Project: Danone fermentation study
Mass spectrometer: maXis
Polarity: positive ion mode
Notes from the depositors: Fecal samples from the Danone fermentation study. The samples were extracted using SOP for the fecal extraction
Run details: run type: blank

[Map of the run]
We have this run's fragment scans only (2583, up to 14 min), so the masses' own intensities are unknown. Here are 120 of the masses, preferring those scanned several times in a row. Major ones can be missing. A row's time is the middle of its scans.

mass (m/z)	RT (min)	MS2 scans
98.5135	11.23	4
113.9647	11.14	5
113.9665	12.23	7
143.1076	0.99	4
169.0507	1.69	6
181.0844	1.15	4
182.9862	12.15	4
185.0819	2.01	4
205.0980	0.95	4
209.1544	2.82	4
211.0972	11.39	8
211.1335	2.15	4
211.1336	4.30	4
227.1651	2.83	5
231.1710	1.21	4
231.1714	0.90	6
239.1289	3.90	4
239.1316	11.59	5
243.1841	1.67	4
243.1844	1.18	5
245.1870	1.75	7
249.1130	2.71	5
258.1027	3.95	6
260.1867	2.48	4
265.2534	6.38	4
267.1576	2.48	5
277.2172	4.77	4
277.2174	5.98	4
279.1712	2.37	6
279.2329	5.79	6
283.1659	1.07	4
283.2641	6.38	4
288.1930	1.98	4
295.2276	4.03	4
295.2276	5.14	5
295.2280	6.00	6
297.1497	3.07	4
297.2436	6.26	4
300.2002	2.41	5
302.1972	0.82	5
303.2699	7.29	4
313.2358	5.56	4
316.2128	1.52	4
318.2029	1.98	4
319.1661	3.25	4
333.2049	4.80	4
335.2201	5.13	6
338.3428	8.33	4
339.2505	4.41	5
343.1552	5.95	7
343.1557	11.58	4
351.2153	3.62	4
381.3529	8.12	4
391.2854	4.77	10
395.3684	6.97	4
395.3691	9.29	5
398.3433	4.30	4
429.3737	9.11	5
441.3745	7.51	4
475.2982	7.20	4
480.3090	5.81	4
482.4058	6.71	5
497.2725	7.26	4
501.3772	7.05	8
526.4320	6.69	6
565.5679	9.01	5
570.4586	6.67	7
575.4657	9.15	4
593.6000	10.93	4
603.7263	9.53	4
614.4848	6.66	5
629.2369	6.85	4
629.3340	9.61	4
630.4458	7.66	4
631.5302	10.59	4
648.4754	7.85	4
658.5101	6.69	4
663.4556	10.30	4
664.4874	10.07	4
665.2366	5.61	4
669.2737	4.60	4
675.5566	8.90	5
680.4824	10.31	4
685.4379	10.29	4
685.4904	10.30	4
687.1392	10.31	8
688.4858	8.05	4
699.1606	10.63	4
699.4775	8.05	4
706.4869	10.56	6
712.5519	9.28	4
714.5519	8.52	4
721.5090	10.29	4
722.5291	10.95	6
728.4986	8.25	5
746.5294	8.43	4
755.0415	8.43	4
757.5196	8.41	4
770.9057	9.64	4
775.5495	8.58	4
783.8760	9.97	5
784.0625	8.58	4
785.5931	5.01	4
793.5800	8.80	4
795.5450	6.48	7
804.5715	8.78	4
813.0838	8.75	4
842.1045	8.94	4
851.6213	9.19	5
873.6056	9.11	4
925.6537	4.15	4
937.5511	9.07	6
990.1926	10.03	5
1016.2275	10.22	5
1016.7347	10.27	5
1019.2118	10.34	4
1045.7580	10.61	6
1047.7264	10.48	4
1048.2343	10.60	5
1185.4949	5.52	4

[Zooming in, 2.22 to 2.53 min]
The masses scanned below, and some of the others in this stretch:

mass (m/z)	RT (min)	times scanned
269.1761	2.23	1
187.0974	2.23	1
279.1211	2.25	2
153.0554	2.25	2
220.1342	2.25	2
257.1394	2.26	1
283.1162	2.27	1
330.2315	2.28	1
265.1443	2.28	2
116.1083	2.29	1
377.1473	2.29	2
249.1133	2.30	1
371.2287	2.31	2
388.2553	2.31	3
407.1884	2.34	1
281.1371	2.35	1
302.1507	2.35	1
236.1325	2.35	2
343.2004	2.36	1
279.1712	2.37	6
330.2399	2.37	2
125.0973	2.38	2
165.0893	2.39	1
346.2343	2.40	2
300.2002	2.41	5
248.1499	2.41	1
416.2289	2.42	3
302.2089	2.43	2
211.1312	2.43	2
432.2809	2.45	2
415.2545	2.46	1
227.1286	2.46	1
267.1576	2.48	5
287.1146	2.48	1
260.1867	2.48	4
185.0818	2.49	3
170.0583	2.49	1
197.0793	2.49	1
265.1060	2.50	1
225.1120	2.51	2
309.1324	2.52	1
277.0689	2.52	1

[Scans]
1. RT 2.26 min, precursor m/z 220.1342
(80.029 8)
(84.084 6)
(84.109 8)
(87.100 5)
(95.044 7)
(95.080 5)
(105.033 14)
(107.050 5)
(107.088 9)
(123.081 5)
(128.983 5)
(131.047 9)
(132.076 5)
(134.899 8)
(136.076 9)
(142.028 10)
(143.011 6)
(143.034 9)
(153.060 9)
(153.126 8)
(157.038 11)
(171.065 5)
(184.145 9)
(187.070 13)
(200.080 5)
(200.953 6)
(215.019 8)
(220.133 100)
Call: Ion formula probably C13H18NO2+.

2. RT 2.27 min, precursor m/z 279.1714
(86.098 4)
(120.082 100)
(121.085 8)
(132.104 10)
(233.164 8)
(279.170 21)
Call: Formula C15H22N2O3, ion [M+H]+. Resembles H-Phe-Leu-OH (CC(C)CC(NC(=O)C(N)Cc1ccccc1)C(=O)O) but not peak for peak; possibly an isomer. Alternative with the same formula: Phenylalanylisoleucine (CCC(C)C(NC(=O)C(N)Cc1ccccc1)C(=O)O).
Peaks:
- 86.098 C5H12N+
- 120.082 C8H10N+
- 132.104 C6H14NO2+
- 279.170 C15H23N2O3+ precursor

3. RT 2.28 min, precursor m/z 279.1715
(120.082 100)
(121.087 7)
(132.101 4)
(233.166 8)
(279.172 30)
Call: Neutral formula C15H22N2O3 ([M+H]+); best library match H-Phe-Leu-OH, SMILES CC(C)CC(NC(=O)C(N)Cc1ccccc1)C(=O)O. The spectrum does not separate it from Phenylalanylisoleucine (CCC(C)C(NC(=O)C(N)Cc1ccccc1)C(=O)O). Belongs to Organic acids and derivatives > Carboxylic acids and derivatives.
Peaks:
- 120.082 C8H10N+
- 132.101 C6H14NO2+
- 233.166 C14H21N2O+
- 279.172 C15H23N2O3+ precursor

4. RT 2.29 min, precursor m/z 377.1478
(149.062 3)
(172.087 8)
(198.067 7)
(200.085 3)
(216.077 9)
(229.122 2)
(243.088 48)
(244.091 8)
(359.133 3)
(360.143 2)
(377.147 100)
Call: Riboflavin, Cc1cc2nc3c(=O)[nH]c(=O)nc-3n(CC(O)C(O)C(O)CO)c2cc1C; C17H20N4O6, [M+H]+. No standard was run. Confidence 0.91. Likely class: Pteridines and derivatives.
Structure candidates for C17H20N4O6 [M+H]+, most likely first:
- Riboflavin, Cc1cc2nc3c(=O)[nH]c(=O)nc-3n(CC(O)C(O)C(O)CO)c2cc1C (91%)
- none of these (9%)
Peaks:
- 172.087 C10H10N3+
- 198.067 C11H8N3O+
- 216.077 C11H10N3O2+
- 377.147 C17H21N4O6+ precursor

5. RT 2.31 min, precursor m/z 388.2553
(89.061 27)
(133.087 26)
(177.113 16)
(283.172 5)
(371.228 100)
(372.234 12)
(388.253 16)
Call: Octaethylene glycol, OCCOCCOCCOCCOCCOCCOCCOCCO; C16H34O9, [M+NH4]+. No standard was run. Confidence 0.90. Likely class: Organooxygen compounds.
Structure candidates for C16H34O9 [M+NH4]+, most likely first:
- Octaethylene glycol, OCCOCCOCCOCCOCCOCCOCCOCCO (90%)
- none of these (10%)
Peaks:
- 89.061 C4H9O2+ from *CCOCCO
- 133.087 C6H13O3+ from *CCOCCOCCO
- 177.113 C8H17O4+ from *CCOCCOCCOCCO
- 371.228 C16H35O9+
- 388.253 C16H38NO9+ precursor

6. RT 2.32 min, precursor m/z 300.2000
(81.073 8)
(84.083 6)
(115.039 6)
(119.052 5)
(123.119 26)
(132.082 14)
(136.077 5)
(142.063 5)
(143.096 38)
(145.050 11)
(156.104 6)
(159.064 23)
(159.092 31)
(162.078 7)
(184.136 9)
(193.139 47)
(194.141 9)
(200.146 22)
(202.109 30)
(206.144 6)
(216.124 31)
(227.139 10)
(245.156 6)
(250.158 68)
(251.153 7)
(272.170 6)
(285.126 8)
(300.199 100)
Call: No confident match or formula.

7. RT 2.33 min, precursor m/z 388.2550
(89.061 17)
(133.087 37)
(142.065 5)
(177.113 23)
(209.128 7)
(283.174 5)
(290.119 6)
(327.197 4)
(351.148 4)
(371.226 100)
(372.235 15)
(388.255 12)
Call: Ion formula probably C16H38NO9+. A better scan would help confirm this.

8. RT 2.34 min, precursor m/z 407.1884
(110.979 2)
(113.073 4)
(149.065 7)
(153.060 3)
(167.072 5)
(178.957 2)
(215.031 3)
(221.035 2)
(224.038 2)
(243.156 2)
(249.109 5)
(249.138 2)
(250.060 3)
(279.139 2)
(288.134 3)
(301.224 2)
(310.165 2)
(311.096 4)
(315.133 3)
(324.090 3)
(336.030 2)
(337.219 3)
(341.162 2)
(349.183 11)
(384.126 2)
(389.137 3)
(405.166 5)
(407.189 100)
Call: Ion formula probably C16H32NaO10+. A better scan would help confirm this.

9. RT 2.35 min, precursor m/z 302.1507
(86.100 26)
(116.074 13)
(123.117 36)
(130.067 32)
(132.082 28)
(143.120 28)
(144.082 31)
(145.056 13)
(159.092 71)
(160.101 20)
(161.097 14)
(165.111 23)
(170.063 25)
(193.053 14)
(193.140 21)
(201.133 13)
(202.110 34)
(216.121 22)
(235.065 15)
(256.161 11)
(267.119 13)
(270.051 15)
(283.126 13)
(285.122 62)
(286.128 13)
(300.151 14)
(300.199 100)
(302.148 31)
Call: Ion formula C16H20N3O3+; adduct and structure open.

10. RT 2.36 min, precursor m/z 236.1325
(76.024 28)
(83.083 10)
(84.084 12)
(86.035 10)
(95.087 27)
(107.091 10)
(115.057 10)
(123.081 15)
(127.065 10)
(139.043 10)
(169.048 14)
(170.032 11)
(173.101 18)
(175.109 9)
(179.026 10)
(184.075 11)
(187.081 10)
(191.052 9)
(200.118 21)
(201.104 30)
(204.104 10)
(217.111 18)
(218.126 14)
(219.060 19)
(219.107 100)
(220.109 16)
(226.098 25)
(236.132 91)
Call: Ion formula probably C10H22NO3S+. A better scan would help confirm this.

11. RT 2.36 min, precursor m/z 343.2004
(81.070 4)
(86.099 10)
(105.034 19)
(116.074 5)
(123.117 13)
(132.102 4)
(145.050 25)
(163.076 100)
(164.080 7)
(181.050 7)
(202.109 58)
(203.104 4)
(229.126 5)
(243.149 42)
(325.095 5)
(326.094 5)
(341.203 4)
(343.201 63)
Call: Likely formula C20H26N2O3 ([M+H]+, ion C20H27N2O3+). A better scan would help confirm this. Confidence 0.74.
Peaks:
- 81.070 C6H9+
- 105.034 C7H5O+
- 123.117 C9H15+
- 132.102 C6H14NO2+
- 163.076 C10H11O2+
- 243.149 C15H19N2O+
- 343.201 C20H27N2O3+ precursor

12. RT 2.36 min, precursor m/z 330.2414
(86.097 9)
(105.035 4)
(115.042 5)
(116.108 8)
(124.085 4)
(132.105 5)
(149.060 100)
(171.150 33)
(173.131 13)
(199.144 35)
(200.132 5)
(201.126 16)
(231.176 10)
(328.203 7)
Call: Likely formula C16H31N3O4 ([M+H]+, ion C16H32N3O4+). Confidence 0.95.
Structure candidates for C16H31N3O4 [M+H]+, most likely first:
- Val-Val-Ile, CCC(C)C(NC(=O)C(NC(=O)C(N)C(C)C)C(C)C)C(=O)O (6%)
- Val-Val-Leu, CC(C)CC(NC(=O)C(NC(=O)C(N)C(C)C)C(C)C)C(=O)O (5%)
- none of these (89%)
Peaks:
- 86.097 C5H12N+
- 116.108 C6H14NO+
- 149.060 C9H9O2+
- 171.150 C9H19N2O+
- 199.144 C10H19N2O2+

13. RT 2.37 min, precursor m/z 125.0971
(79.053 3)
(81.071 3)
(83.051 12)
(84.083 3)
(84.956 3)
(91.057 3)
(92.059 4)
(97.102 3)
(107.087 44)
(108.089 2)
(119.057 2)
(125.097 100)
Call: Likely formula C8H12O ([M+H]+, ion C8H13O+). A better scan would help confirm this. Confidence 0.76.
Structure candidates for C8H12O [M+H]+, most likely first:
- 3-propan-2-ylidenecyclopentan-1-one, CC(C)=C1CCC(=O)C1 (4%)
- 3,5-Dimethyl-2-cyclohexen-1-one, CC1=CC(=O)CC(C)C1 (4%)
- 2,4-dimethylcyclohex-2-en-1-one, CC1=CC(C)CCC1=O (3%)
- 1-(5-methylcyclopenten-1-yl)ethanone, CC(=O)C1=CCCC1C (3%)
- 2,3-Dimethyl-2-cyclohexen-1-one, CC1=C(C)C(=O)CCC1 (3%)
- none of these (83%)
Peaks:
- 81.071 C6H9+
- 97.102 C7H13+
- 107.087 C8H11+
- 125.097 C8H13O+ precursor

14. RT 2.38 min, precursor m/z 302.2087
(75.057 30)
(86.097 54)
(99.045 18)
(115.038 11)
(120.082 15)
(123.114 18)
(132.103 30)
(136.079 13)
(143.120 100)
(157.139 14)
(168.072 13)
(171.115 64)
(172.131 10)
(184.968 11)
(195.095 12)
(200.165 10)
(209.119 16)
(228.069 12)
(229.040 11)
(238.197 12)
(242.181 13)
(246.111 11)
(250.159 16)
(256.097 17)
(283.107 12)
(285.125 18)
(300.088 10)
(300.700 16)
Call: Ion formula probably C14H28N3O4+. Confidence 0.57.
Structure candidates for C14H27N3O4 [M+H]+, most likely first:
- Gly-Ile-Ile, CCC(C)C(NC(=O)C(NC(=O)CN)C(C)CC)C(=O)O (21%)
- Gly-Leu-Ile, CCC(C)C(NC(=O)C(CC(C)C)NC(=O)CN)C(=O)O (8%)
- Gly-Ile-Leu, CCC(C)C(NC(=O)CN)C(=O)NC(CC(C)C)C(=O)O (7%)
- Ala-Val-Leu, CC(C)CC(NC(=O)C(NC(=O)C(C)N)C(C)C)C(=O)O (5%)
- Ala-Val-Ile, CCC(C)C(NC(=O)C(NC(=O)C(C)N)C(C)C)C(=O)O (4%)
- none of these (55%)
Peaks:
- 86.097 C5H12N+
- 99.045 C5H7O2+
- 120.082 C8H10N+
- 132.103 C6H14NO2+
- 143.120 C7H15N2O+
- 171.115 C8H15N2O2+
- 200.165 C11H22NO2+
- 209.119 C12H17O3+

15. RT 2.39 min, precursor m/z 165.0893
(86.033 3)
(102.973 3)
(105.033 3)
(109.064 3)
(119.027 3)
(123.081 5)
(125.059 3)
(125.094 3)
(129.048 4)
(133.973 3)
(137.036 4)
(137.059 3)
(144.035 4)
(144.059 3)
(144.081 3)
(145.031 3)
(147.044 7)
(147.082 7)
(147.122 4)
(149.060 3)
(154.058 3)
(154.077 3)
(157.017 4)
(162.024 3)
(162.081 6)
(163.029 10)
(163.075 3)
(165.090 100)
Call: Ion formula probably C8H14NaO2+. A better scan would help confirm this.

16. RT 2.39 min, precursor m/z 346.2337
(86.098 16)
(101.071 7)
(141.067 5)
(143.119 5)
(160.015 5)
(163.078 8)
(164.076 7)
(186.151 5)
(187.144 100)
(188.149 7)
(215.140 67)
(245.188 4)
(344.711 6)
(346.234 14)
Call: Ion formula probably C16H32N3O5+. A better scan would help confirm this. Confidence 0.87.
Structure candidates for C16H31N3O5 [M+H]+, most likely first:
- Thr-Ile-Ile, CCC(C)C(NC(=O)C(NC(=O)C(N)C(C)O)C(C)CC)C(=O)O (18%)
- Thr-Leu-Ile, CCC(C)C(NC(=O)C(CC(C)C)NC(=O)C(N)C(C)O)C(=O)O (12%)
- Thr-Ile-Leu, CCC(C)C(NC(=O)C(N)C(C)O)C(=O)NC(CC(C)C)C(=O)O (8%)
- Thr-Leu-Leu, CC(C)CC(NC(=O)C(CC(C)C)NC(=O)C(N)C(C)O)C(=O)O (7%)
- none of these (55%)
Peaks:
- 86.098 C5H12N+
- 101.071 C4H9N2O+
- 141.067 C6H9N2O2+
- 143.119 C7H15N2O+
- 186.151 C10H20NO2+
- 187.144 C9H19N2O2+
- 215.140 C10H19N2O3+
- 245.188 C12H25N2O3+
- 346.234 C16H32N3O5+ precursor

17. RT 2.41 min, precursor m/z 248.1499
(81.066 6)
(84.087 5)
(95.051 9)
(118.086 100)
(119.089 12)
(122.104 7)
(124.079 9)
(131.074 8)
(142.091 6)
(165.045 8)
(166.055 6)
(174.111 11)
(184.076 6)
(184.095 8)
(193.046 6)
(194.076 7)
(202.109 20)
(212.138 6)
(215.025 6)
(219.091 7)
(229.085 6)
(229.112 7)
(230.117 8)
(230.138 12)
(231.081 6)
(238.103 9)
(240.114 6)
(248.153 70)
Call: Losses from the precursor: C2H6O to 202.109. Tentative formulas, best first: C11H22NO5+, score 0.67. Top candidate: [M+H]+ of C11H21NO5. If C11H22NO5+: assigned ions: 230.138 C11H20NO4+, 202.109 C9H16NO4+, 118.086 C5H12NO2+.

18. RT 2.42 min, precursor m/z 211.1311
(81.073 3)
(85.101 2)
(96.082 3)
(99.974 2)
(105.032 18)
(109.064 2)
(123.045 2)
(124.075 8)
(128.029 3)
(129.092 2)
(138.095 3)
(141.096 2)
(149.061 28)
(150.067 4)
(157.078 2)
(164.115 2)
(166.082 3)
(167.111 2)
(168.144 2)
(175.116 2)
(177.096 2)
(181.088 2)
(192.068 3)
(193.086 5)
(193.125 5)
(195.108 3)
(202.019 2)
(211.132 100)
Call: Small ions: 85.101 C6H13+.

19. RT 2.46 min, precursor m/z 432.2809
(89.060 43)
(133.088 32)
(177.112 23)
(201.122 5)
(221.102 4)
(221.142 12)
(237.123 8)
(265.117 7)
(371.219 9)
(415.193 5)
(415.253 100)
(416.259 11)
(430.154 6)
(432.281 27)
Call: Ion formula C18H42NO10+; adduct and structure open. Confidence 1.00. Likely class: Organooxygen compounds.
Peaks:
- 89.060 C4H9O2+
- 177.112 C8H17O4+
- 221.102 C9H17O6+
- 221.142 C13H19NO2+•
- 415.253 C18H39O10+
- 432.281 C18H42NO10+ precursor

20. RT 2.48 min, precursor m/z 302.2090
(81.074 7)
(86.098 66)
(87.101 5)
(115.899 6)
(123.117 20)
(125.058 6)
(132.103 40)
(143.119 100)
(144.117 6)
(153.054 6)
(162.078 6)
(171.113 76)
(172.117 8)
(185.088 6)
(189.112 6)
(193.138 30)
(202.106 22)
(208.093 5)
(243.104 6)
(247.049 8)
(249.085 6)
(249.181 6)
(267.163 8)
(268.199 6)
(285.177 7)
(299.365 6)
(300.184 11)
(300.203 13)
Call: Likely formula C14H27N3O4 ([M+H]+, ion C14H28N3O4+). Confidence 0.92.
Structure candidates for C14H27N3O4 [M+H]+, most likely first:
- Gly-Leu-Ile, CCC(C)C(NC(=O)C(CC(C)C)NC(=O)CN)C(=O)O (7%)
- Gly-Leu-Leu, CC(C)CC(NC(=O)C(CC(C)C)NC(=O)CN)C(=O)O (5%)
- CC(C)CC(N)C(=O)NCC(=O)NC(CC(C)C)C(=O)O (4%)
- Gly-Ile-Leu, CCC(C)C(NC(=O)CN)C(=O)NC(CC(C)C)C(=O)O (4%)
- Gly-Ile-Ile, CCC(C)C(NC(=O)C(NC(=O)CN)C(C)CC)C(=O)O (4%)
- none of these (76%)
Peaks:
- 86.098 C5H12N+
- 123.117 C9H15+
- 132.103 C6H14NO2+
- 143.119 C7H15N2O+
- 162.078 C6H12NO4+
- 171.113 C8H15N2O2+
- 249.181 C11H25N2O4+

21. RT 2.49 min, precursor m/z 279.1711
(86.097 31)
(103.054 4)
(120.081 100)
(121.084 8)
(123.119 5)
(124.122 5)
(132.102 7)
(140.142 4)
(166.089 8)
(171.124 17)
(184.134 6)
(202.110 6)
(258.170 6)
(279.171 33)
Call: Likely formula C15H22N2O3 ([M+H]+, ion C15H23N2O3+). Confidence 0.95.
Peaks:
- 86.097 C5H12N+
- 103.054 C8H7+
- 120.081 C8H10N+
- 123.119 C9H15+
- 132.102 C6H14NO2+
- 184.134 C10H18NO2+
- 279.171 C15H23N2O3+ precursor

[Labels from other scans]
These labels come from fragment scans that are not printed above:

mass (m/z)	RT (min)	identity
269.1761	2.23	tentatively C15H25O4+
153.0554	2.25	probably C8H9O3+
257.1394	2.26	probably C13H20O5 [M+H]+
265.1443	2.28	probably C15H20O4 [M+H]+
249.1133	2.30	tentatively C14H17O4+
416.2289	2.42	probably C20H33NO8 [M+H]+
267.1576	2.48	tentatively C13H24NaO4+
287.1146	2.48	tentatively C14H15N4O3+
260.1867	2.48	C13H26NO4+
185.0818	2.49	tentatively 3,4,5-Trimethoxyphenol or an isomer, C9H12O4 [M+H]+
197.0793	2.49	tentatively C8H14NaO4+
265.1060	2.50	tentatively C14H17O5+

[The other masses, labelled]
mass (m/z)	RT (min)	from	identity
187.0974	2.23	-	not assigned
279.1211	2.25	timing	probably [M+Na]+ of the molecule that gives 257.1394 (C13H20O5)
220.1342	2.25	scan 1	tentatively C13H18NO2+
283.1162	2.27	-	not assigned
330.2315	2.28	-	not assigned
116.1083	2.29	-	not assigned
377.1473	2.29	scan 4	Riboflavin, C17H20N4O6 [M+H]+
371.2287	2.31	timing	probably [M+H]+ of the molecule that gives 388.2553 (Octaethylene glycol), usually a lab contaminant
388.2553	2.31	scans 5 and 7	Octaethylene glycol, C16H34O9 [M+NH4]+, usually a lab contaminant
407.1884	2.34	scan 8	tentatively C16H32NaO10+
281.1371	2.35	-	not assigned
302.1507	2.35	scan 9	probably C16H20N3O3+
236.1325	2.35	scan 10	tentatively C10H22NO3S+
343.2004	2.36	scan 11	probably C20H26N2O3 [M+H]+
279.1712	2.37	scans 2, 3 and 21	putatively H-Phe-Leu-OH or an isomer, C15H22N2O3 [M+H]+
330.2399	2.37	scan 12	probably C16H31N3O4 [M+H]+
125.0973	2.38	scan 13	probably C8H12O [M+H]+
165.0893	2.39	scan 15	tentatively C8H14NaO2+
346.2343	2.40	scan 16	tentatively C16H32N3O5+
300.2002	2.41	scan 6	not assigned
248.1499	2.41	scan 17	not assigned
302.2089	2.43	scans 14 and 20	probably C14H27N3O4 [M+H]+
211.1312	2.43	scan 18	not assigned
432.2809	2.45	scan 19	C18H42NO10+
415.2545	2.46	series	likely an ethoxylated polymer, one of a series with steps of C2H4O
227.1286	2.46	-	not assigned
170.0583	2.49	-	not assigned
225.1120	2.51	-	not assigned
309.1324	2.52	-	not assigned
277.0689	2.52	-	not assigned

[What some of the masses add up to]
- At 2.26 min, 2 masses probably come from one molecule, C13H20O5: 257.1394 [M+H]+ and 279.1211 [M+Na]+.
- At 2.31 min, 2 masses probably come from one molecule, Octaethylene glycol (C16H34O9), usually a lab contaminant: 388.2553 [M+NH4]+ and 371.2287 [M+H]+.